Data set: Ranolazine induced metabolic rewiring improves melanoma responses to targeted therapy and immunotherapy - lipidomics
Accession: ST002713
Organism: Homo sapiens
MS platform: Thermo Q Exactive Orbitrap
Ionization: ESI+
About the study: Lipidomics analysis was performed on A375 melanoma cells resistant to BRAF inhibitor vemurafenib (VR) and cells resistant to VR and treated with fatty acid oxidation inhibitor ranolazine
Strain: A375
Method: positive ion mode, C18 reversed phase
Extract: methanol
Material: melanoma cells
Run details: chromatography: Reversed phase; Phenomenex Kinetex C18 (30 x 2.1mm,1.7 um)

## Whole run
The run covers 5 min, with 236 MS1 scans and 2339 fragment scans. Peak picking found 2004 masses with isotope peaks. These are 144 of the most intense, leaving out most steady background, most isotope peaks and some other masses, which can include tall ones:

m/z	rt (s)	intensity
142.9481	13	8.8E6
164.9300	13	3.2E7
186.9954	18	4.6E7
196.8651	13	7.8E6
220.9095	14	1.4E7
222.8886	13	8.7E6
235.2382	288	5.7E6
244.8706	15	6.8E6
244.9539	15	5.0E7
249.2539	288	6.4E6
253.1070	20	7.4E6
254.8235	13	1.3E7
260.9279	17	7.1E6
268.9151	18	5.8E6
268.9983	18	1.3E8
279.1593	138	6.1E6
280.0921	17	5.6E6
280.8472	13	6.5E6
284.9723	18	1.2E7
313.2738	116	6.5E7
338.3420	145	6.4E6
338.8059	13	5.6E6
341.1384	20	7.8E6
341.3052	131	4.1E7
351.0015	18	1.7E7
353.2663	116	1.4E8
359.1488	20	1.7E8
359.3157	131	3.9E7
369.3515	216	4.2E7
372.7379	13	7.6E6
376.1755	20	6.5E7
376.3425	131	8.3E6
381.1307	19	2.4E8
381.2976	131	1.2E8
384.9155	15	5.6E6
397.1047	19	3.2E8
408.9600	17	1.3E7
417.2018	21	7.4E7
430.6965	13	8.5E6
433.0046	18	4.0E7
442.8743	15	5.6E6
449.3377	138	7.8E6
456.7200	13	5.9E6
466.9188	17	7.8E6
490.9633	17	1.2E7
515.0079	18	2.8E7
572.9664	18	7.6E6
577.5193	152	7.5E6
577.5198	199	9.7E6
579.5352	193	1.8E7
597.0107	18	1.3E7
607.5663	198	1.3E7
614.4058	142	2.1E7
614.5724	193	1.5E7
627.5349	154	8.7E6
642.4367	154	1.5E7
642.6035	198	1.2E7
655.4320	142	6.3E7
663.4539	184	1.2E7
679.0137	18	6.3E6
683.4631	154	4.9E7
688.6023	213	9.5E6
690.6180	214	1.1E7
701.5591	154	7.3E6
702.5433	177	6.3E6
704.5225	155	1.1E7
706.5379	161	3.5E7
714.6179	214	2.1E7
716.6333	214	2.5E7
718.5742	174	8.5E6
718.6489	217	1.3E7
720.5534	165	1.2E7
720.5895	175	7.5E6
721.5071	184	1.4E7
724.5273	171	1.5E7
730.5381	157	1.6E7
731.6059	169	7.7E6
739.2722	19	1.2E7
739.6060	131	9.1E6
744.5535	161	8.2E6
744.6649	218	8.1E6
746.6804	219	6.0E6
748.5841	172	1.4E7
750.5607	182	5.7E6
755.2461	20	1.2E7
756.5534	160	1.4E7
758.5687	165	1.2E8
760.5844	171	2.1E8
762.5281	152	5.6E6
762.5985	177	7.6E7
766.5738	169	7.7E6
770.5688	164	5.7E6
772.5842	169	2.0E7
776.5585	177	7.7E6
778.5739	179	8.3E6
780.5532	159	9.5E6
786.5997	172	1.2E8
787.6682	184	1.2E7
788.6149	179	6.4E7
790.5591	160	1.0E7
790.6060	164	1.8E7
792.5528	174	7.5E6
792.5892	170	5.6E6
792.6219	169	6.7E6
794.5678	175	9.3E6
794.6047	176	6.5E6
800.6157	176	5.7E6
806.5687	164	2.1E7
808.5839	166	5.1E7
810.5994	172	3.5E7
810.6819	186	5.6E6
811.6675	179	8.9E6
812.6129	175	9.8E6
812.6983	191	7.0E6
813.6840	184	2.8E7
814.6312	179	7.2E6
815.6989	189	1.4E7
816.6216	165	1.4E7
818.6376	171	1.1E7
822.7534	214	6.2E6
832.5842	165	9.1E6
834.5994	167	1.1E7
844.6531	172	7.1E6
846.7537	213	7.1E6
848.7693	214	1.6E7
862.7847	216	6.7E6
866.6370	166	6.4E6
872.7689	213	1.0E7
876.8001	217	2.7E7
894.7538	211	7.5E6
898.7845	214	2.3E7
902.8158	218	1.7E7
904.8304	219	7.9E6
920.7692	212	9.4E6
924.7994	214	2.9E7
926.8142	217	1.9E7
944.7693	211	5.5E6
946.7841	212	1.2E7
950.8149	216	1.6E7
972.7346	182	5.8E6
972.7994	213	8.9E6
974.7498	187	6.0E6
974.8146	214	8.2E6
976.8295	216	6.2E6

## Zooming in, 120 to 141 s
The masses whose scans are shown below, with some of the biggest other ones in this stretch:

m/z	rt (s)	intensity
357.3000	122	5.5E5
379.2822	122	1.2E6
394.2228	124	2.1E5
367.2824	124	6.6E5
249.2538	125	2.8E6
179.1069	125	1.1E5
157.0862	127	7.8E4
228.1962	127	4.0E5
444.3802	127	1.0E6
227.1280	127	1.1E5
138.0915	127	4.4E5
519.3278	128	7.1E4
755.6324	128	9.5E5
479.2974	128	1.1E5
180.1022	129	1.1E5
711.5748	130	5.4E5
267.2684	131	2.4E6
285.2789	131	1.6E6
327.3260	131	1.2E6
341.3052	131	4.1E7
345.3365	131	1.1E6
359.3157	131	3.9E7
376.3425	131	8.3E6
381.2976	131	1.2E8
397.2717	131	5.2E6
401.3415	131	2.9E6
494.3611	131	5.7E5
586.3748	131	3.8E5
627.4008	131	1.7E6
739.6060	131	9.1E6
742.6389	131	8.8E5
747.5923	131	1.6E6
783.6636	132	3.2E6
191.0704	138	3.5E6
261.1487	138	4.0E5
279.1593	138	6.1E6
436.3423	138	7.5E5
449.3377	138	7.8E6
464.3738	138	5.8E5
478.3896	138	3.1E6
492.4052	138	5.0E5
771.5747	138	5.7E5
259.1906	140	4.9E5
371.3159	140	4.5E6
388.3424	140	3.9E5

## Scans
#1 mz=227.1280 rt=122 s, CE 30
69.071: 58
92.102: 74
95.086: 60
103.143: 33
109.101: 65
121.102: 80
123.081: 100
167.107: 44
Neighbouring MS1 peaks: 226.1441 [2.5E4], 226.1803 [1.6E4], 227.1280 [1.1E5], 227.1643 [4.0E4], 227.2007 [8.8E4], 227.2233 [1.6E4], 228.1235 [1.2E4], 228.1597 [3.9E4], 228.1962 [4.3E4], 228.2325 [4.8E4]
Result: Likely formula C12H18O4 ([M+H]+, ion C12H19O4+). This scan alone may not settle the call. Confidence 0.87. The spectrum may be mixed.
Assigned peaks:
- m/z 167.107 C10H15O2+ (loss of C2H4O2)
- m/z 123.081 C8H11O+
- m/z 121.102 C9H13+
- m/z 109.101 C8H13+
- m/z 95.086 C7H11+
- m/z 69.071 C5H9+
Candidates for C12H18O4 [M+H]+, with the chance of each:
- 0.19 bis(prop-2-enyl) hexanedioate, C=CCOC(=O)CCCCC(=O)OCC=C
- 0.04 bis(prop-2-enyl) 2-propylpropanedioate, C=CCOC(=O)C(CCC)C(=O)OCC=C
- 0.77 none of these

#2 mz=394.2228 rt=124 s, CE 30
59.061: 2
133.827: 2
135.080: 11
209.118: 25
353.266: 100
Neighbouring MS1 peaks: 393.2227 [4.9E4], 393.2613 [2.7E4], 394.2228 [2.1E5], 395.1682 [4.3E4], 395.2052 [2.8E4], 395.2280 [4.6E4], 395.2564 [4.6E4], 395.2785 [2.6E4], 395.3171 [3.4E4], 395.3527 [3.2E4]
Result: Composition C21H32NO6+; not identified further. Some main peaks are unassigned, so the spectrum may be mixed.

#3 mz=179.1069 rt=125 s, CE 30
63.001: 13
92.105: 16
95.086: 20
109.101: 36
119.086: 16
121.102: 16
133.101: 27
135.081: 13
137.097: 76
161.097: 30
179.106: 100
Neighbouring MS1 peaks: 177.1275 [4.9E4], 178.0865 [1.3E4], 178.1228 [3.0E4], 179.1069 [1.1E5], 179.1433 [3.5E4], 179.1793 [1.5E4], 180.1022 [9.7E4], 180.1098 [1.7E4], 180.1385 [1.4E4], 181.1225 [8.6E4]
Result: Composition C11H15O2+; not identified further. Confidence 1.00.
Assigned peaks:
- m/z 179.106 C11H15O2+ (precursor)
- m/z 161.097 C11H13O+ (loss of H2O)
- m/z 137.097 C9H13O+ (loss of C2H2O)
- m/z 135.081 C9H11O+ (loss of C2H4O)
- m/z 133.101 C10H13+ (loss of CH2O2)
- m/z 121.102 C9H13+ (loss of C2H2O2)
- m/z 119.086 C9H11+ (loss of C2H4O2)
- m/z 109.101 C8H13+ (loss of C3H2O2)
- m/z 95.086 C7H11+ (loss of C4H4O2)

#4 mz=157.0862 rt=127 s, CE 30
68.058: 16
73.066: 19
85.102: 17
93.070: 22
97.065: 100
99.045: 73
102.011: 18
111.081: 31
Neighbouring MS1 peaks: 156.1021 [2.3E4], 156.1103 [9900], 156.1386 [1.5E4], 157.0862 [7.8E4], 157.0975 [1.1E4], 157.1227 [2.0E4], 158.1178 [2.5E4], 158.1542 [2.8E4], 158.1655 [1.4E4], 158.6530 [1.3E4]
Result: Composition C8H13O3+; not identified further. Confidence 0.99.
Assigned peaks:
- m/z 111.081 C7H11O+ (loss of CH2O2)
- m/z 99.045 C5H7O2+ (loss of C3H6O)
- m/z 97.065 C6H9O+ (loss of C2H4O2)
- m/z 93.070 C7H9+ (loss of CH2O2 + H2O)
- m/z 85.102 C6H13+ (loss of C2O3)
- m/z 73.066 C4H9O+ (loss of C4H4O2)

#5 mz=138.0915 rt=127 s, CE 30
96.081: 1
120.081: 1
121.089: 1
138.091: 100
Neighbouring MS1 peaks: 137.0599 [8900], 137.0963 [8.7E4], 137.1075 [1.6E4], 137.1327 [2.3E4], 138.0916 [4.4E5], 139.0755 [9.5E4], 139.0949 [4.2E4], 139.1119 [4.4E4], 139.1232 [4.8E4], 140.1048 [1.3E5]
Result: Composition C8H12NO+; not identified further. Confidence 1.00.
Assigned peaks:
- m/z 138.091 C8H12NO+ (precursor)
- m/z 121.089 C8H11N+•
- m/z 120.081 C8H10N+ (loss of H2O)
- m/z 96.081 C6H10N+ (loss of C2H2O)
Candidates for C8H12NO [M]+, with the chance of each:
- 0.13 1-hydroxy-2,4,6-trimethylpyridin-1-ium, Cc1cc(C)[n+](O)c(C)c1
- 0.10 1-hydroxy-2,3,6-trimethylpyridin-1-ium, Cc1ccc(C)[n+](O)c1C
- 0.06 1-hydroxy-2,3,4-trimethylpyridin-1-ium, Cc1cc[n+](O)c(C)c1C
- 0.71 none of these

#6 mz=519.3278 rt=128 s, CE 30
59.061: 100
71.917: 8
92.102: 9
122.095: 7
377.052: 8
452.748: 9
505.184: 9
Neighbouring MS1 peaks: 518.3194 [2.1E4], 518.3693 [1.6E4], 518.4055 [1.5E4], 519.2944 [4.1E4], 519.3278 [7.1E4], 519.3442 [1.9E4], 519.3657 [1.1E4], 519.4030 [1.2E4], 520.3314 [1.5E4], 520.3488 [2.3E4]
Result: Small ions: 59.061 C2H7N2+. Formula candidates: C25H47N2O9+ 0.10. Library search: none. The spectrum may be mixed.

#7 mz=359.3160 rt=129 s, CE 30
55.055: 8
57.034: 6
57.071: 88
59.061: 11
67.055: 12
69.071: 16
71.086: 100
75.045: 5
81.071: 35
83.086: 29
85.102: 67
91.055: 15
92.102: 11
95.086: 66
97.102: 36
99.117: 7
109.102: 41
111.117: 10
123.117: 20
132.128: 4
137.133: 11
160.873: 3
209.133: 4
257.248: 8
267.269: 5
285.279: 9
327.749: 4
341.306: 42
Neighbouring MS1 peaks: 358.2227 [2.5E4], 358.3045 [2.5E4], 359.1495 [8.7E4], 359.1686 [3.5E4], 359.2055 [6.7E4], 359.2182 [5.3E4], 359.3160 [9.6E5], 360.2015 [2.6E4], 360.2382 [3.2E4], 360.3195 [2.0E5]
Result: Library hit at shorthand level: MG 18:0 | C21H42O4 | [M+H]+. The spectrum gives chain length, not branching or attachment site.
Assigned peaks:
- m/z 341.306 C21H41O3+ (loss of H2O)
- m/z 137.133 C10H17+
- m/z 123.117 C9H15+
- m/z 111.117 C8H15+
- m/z 109.102 C8H13+
- m/z 99.117 C7H15+
- m/z 97.102 C7H13+
- m/z 95.086 C7H11+
- m/z 85.102 C6H13+
- m/z 83.086 C6H11+
- m/z 81.071 C6H9+
- m/z 75.045 C3H7O2+
- m/z 71.086 C5H11+
- m/z 69.071 C5H9+
- m/z 67.055 C5H7+
- m/z 57.071 C4H9+
- m/z 57.034 C3H5O+
- m/z 55.055 C4H7+

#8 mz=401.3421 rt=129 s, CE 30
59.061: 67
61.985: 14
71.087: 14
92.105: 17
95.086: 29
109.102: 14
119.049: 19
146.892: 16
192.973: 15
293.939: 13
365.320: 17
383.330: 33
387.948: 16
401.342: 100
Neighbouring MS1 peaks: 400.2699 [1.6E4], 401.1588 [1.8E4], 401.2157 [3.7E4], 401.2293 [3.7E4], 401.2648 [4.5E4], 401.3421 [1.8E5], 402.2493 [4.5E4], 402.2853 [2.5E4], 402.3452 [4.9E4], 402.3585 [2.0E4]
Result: Ion formula probably C27H45O2+.

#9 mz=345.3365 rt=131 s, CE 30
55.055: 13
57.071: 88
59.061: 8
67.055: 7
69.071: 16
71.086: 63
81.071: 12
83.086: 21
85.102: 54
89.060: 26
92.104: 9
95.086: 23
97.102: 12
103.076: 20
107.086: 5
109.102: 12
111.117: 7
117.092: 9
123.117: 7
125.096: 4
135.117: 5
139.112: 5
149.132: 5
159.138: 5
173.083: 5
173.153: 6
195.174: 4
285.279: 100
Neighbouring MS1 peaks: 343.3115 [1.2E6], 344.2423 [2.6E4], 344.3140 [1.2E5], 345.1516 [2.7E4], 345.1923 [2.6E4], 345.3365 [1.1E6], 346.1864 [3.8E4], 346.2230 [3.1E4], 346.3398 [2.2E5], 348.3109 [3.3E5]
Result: Ion formula probably C21H45O3+. Another ion of the same compound would help confirm this. Confidence 0.84.
Assigned peaks:
- m/z 139.112 C9H15O+
- m/z 135.117 C10H15+
- m/z 125.096 C8H13O+
- m/z 123.117 C9H15+
- m/z 117.092 C6H13O2+
- m/z 111.117 C8H15+
- m/z 109.102 C8H13+
- m/z 107.086 C8H11+
- m/z 103.076 C5H11O2+
- m/z 97.102 C7H13+
- m/z 95.086 C7H11+
- m/z 85.102 C6H13+
- m/z 83.086 C6H11+
- m/z 81.071 C6H9+
- m/z 71.086 C5H11+
- m/z 69.071 C5H9+
- m/z 67.055 C5H7+
- m/z 57.071 C4H9+
- m/z 55.055 C4H7+

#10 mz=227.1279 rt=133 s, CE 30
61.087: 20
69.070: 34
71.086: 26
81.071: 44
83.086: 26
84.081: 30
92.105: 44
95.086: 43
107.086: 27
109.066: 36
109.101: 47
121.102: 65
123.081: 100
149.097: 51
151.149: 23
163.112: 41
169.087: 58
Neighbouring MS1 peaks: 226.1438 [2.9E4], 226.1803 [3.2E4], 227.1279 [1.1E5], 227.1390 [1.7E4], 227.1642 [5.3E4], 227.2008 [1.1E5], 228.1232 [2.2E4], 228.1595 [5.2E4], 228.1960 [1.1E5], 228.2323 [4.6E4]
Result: Mass differences fit CH2O2 + H2O to 163.112, C5H8O4 to 95.086, C6H10O4 to 81.071. Small ions: 151.149 C11H19+, 121.102 C9H13+, 109.101 C8H13+, 109.066 C7H9O+, 107.086 C8H11+, 95.086 C7H11+, 84.081 C5H10N+, 83.086 C6H11+, 81.071 C6H9+, 71.086 C5H11+, 69.070 C5H9+. No formula scored well. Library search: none. The spectrum may be mixed.

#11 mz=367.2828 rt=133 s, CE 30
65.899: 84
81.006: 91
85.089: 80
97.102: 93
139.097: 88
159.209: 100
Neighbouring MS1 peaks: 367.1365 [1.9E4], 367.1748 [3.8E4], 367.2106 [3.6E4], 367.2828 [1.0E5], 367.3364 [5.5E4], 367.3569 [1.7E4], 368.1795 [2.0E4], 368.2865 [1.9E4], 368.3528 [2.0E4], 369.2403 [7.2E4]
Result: Ion formula probably C20H40NaO4+. Another ion of the same compound would help confirm this. Some main peaks are unassigned, so the spectrum may be mixed. The spectrum may be mixed.

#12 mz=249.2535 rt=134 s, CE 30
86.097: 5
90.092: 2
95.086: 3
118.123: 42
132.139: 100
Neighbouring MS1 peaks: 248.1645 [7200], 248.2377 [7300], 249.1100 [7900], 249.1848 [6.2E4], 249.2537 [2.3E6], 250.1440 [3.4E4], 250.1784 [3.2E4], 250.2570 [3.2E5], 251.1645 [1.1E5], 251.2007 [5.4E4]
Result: Small ions: 132.139 C7H18NO+, 118.123 C6H16NO+. No formula scored well. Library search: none.

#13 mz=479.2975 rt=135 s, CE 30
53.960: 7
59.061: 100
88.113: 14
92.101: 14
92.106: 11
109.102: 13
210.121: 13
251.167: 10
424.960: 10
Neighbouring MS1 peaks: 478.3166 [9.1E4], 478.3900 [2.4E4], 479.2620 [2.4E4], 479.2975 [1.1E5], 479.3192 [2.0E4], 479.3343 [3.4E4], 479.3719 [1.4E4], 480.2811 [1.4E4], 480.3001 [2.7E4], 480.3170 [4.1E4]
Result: Small ions: 109.102 C8H13+, 88.113 C5H14N+, 59.061 C2H7N2+. Formula candidates: C22H43N2O9+ 0.11. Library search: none. The spectrum may be mixed.

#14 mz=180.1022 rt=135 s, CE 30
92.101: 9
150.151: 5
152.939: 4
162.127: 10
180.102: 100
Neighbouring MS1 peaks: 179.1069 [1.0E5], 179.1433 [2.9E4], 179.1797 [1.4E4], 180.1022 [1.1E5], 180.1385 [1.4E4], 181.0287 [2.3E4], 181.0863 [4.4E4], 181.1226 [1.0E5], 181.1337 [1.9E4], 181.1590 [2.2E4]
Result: Ion formula probably C10H14NO2+.

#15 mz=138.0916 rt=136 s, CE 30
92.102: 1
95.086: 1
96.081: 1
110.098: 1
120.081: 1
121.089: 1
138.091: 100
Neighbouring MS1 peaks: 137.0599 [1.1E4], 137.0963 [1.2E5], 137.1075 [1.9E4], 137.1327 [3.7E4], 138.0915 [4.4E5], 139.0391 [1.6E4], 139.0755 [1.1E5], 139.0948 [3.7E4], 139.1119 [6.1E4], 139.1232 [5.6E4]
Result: Composition C8H12NO+; not identified further. Confidence 0.98.
Assigned peaks:
- m/z 138.091 C8H12NO+ (precursor)
- m/z 121.089 C8H11N+•
- m/z 120.081 C8H10N+ (loss of H2O)
- m/z 110.098 C7H12N+ (loss of CO)
- m/z 96.081 C6H10N+ (loss of C2H2O)
- m/z 95.086 C7H11+ (loss of HNCO)

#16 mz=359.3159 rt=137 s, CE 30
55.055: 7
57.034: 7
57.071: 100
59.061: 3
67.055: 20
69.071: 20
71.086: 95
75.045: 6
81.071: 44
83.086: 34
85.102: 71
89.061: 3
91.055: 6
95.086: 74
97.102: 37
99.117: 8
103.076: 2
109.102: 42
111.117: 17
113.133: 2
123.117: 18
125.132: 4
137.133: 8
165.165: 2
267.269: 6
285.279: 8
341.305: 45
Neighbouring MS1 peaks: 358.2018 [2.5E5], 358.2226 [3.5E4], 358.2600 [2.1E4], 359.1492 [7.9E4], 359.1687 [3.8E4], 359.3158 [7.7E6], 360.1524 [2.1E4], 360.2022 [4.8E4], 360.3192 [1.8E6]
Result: Lipid MG 18:0 (C21H42O4, [M+H]+), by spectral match. Class: monoacylglycerol.
Assigned peaks:
- m/z 137.133 C10H17+
- m/z 123.117 C9H15+
- m/z 113.133 C8H17+
- m/z 111.117 C8H15+
- m/z 109.102 C8H13+
- m/z 103.076 C5H11O2+
- m/z 99.117 C7H15+
- m/z 97.102 C7H13+
- m/z 95.086 C7H11+
- m/z 85.102 C6H13+
- m/z 83.086 C6H11+
- m/z 81.071 C6H9+
- m/z 75.045 C3H7O2+
- m/z 71.086 C5H11+
- m/z 69.071 C5H9+
- m/z 67.055 C5H7+
- m/z 57.071 C4H9+
- m/z 57.034 C3H5O+
- m/z 55.055 C4H7+

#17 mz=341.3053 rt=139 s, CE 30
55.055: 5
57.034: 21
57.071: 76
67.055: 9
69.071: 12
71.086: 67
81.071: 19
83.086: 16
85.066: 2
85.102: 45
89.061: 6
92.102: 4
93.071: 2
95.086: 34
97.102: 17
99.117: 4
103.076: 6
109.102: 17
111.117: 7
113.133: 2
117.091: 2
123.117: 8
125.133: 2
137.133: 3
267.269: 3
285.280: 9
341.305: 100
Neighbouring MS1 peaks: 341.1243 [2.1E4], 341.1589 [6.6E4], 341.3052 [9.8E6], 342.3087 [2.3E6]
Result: Elutes with scan 7, and together they fit one molecule, C21H42O4, as [M+H]+ there and [M+H-H2O]+ here. The ion is then C21H41O3+.
Assigned peaks:
- m/z 341.305 C21H41O3+ (precursor)
- m/z 285.280 C18H37O2+ (loss of C3H4O)
- m/z 137.133 C10H17+
- m/z 123.117 C9H15+
- m/z 111.117 C8H15+
- m/z 109.102 C8H13+
- m/z 103.076 C5H11O2+
- m/z 99.117 C7H15+
- m/z 97.102 C7H13+
- m/z 95.086 C7H11+
- m/z 85.102 C6H13+
- m/z 83.086 C6H11+
- m/z 81.071 C6H9+
- m/z 71.086 C5H11+
- m/z 69.071 C5H9+
- m/z 67.055 C5H7+
- m/z 57.071 C4H9+
- m/z 57.034 C3H5O+
- m/z 55.055 C4H7+

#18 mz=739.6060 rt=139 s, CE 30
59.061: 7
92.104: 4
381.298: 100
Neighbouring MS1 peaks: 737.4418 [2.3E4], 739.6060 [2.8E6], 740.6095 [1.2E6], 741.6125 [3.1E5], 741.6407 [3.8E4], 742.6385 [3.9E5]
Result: Elutes with scan 7, and the two masses fit one molecule, C21H42O4, as [M+H]+ there and [2M+Na]+ here. That would make the ion C42H84NaO8+.
Assigned peaks:
- m/z 381.298 C21H42NaO4+

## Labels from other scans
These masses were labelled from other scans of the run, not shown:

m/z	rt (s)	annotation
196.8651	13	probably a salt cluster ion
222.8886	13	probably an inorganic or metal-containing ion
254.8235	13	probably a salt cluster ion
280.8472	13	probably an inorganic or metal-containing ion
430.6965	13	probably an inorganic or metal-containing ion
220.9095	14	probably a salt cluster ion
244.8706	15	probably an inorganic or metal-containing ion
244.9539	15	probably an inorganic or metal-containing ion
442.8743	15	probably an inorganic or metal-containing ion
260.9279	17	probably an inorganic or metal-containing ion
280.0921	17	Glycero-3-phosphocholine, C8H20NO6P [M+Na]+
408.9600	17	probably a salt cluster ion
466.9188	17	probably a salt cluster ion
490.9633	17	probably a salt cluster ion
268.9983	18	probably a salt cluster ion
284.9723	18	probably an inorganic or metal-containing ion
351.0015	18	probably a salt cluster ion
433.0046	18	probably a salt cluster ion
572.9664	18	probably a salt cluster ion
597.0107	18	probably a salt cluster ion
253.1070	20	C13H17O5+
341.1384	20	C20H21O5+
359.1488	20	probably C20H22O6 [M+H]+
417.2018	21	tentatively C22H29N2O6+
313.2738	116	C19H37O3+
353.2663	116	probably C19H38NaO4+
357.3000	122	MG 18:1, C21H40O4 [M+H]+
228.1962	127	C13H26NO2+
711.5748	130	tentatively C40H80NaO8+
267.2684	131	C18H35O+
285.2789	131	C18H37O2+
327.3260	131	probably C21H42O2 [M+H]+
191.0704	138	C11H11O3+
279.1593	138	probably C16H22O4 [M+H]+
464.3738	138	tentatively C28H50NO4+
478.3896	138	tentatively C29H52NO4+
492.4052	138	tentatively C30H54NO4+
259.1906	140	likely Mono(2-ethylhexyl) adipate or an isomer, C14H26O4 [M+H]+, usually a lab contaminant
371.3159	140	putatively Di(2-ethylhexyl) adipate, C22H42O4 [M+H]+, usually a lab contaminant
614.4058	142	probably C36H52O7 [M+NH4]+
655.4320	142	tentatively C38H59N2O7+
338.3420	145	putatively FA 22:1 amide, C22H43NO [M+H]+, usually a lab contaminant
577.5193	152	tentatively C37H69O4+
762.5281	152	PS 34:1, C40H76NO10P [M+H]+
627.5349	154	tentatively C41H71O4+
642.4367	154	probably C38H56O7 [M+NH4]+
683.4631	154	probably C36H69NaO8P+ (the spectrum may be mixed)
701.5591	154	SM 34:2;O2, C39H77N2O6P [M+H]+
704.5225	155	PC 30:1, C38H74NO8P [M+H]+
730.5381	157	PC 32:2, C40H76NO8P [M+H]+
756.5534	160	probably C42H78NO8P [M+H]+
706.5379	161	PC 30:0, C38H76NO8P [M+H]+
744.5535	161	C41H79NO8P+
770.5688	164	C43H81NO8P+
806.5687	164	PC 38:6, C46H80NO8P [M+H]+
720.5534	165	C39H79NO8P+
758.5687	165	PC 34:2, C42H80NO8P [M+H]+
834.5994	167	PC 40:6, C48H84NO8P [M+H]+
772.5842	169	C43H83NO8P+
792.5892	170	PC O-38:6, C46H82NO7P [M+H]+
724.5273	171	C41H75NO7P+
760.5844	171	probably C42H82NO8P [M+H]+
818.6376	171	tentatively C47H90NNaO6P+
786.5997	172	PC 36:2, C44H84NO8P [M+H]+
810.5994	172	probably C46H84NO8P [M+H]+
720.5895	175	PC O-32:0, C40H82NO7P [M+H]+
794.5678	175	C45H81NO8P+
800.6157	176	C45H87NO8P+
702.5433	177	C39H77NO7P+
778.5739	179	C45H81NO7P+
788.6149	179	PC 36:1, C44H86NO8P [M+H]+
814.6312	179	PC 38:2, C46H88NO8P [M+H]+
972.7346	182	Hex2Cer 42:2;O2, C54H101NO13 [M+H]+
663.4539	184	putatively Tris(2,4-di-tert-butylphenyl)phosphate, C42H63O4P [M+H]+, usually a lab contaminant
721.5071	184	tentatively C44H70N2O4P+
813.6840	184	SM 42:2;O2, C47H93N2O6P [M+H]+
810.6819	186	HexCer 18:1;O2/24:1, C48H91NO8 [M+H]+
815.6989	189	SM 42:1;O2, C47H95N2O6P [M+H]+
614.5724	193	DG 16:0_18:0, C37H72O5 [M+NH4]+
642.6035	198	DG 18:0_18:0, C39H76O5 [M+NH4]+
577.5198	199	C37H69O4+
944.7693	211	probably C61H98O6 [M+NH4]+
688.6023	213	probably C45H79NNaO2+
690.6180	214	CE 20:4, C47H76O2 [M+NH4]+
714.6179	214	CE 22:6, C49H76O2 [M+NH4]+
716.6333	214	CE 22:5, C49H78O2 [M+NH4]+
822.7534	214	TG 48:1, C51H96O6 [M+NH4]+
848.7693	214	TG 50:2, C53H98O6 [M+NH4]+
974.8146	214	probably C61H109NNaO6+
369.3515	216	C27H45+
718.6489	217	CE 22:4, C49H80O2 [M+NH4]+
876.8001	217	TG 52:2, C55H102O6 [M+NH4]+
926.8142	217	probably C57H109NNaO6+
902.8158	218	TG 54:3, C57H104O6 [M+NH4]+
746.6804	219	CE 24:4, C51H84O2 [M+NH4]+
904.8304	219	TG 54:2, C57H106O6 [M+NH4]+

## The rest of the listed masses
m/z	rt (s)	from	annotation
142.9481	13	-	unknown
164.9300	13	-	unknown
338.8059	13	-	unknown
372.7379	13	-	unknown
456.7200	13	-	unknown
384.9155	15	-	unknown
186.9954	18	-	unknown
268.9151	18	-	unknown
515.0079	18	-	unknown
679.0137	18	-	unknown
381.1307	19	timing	probably [M+Na]+ of the molecule that gives 359.1488 (C20H22O6)
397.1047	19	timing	probably [M+K]+ of the molecule that gives 359.1488 (C20H22O6)
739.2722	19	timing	probably [2M+Na]+ of the molecule that gives 359.1488 (C20H22O6)
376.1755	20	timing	probably [M+NH4]+ of the molecule that gives 359.1488 (C20H22O6)
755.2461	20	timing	probably [2M+K]+ of the molecule that gives 359.1488 (C20H22O6)
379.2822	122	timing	probably [M+Na]+ of the molecule that gives 357.3000 (MG 18:1)
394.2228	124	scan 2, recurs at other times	probably C21H32NO6+ (the spectrum may be mixed) (perhaps background, or a peak's tail)
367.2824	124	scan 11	tentatively C20H40NaO4+ (the spectrum may be mixed)
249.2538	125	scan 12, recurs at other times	unknown (perhaps background, or a peak's tail)
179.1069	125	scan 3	C11H15O2+
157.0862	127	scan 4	C8H13O3+
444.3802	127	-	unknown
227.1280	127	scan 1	probably C12H18O4 [M+H]+ (the spectrum may be mixed)
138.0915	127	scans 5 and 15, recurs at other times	C8H12NO+ (perhaps background, or a peak's tail)
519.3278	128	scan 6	unknown
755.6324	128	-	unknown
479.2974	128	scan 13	unknown
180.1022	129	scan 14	tentatively C10H14NO2+
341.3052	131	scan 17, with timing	probably [M+H-H2O]+ of the molecule that gives 359.3157 (putatively MG 18:0)
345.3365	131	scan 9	tentatively C21H45O3+
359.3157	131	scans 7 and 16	putatively MG 18:0, C21H42O4 [M+H]+
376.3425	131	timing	probably [M+NH4]+ of the molecule that gives 359.3157 (putatively MG 18:0)
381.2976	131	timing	probably [M+Na]+ of the molecule that gives 359.3157 (putatively MG 18:0)
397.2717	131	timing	probably [M+K]+ of the molecule that gives 359.3157 (putatively MG 18:0)
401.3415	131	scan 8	tentatively C27H45O2+
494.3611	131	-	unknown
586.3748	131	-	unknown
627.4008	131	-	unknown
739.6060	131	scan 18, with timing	probably [2M+Na]+ of the molecule that gives 359.3157 (putatively MG 18:0)
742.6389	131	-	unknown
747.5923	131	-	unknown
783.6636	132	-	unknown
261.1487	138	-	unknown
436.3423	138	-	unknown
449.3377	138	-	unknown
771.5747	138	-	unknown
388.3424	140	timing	probably [M+NH4]+ of the molecule that gives 371.3159 (putatively Di(2-ethylhexyl) adipate), usually a lab contaminant
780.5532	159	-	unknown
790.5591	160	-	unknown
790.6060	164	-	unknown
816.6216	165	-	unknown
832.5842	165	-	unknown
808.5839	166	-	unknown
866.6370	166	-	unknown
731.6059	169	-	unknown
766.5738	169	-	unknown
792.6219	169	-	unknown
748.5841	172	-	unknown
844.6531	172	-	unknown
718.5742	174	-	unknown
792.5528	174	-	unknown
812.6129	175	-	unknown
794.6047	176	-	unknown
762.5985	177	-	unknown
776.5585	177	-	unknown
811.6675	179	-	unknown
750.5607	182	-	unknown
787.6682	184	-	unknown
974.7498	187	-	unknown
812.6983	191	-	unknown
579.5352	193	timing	probably [M+H-H2O]+ of the molecule that gives 614.5724 (DG 16:0_18:0)
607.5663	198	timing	probably [M+H-H2O]+ of the molecule that gives 642.6035 (DG 18:0_18:0)
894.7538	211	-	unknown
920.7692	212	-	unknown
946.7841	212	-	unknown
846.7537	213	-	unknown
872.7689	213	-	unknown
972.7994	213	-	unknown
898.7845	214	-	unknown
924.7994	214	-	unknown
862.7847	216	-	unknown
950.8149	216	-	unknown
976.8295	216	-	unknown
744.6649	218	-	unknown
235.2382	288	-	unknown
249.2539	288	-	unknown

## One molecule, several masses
- At 20 s, 6 masses probably come from one molecule, C20H22O6: 359.1488 [M+H]+, 381.1307 [M+Na]+, 376.1755 [M+NH4]+, 397.1047 [M+K]+, 739.2722 [2M+Na]+ and 755.2461 [2M+K]+.
- At 122 s, 2 masses probably come from one molecule, MG 18:1 (C21H40O4): 357.3000 [M+H]+ and 379.2822 [M+Na]+.
- At 131 s, 6 masses probably come from one molecule, putatively MG 18:0 (C21H42O4): 359.3157 [M+H]+, 381.2976 [M+Na]+, 376.3425 [M+NH4]+, 397.2717 [M+K]+, 341.3052 [M+H-H2O]+ and 739.6060 [2M+Na]+.
- At 140 s, 2 masses probably come from one molecule, putatively Di(2-ethylhexyl) adipate (C22H42O4), usually a lab contaminant: 371.3159 [M+H]+ and 388.3424 [M+NH4]+.
- At 193 s, 2 masses probably come from one molecule, DG 16:0_18:0 (C37H72O5): 614.5724 [M+NH4]+ and 579.5352 [M+H-H2O]+.
- At 198 s, 2 masses probably come from one molecule, DG 18:0_18:0 (C39H76O5): 642.6035 [M+NH4]+ and 607.5663 [M+H-H2O]+.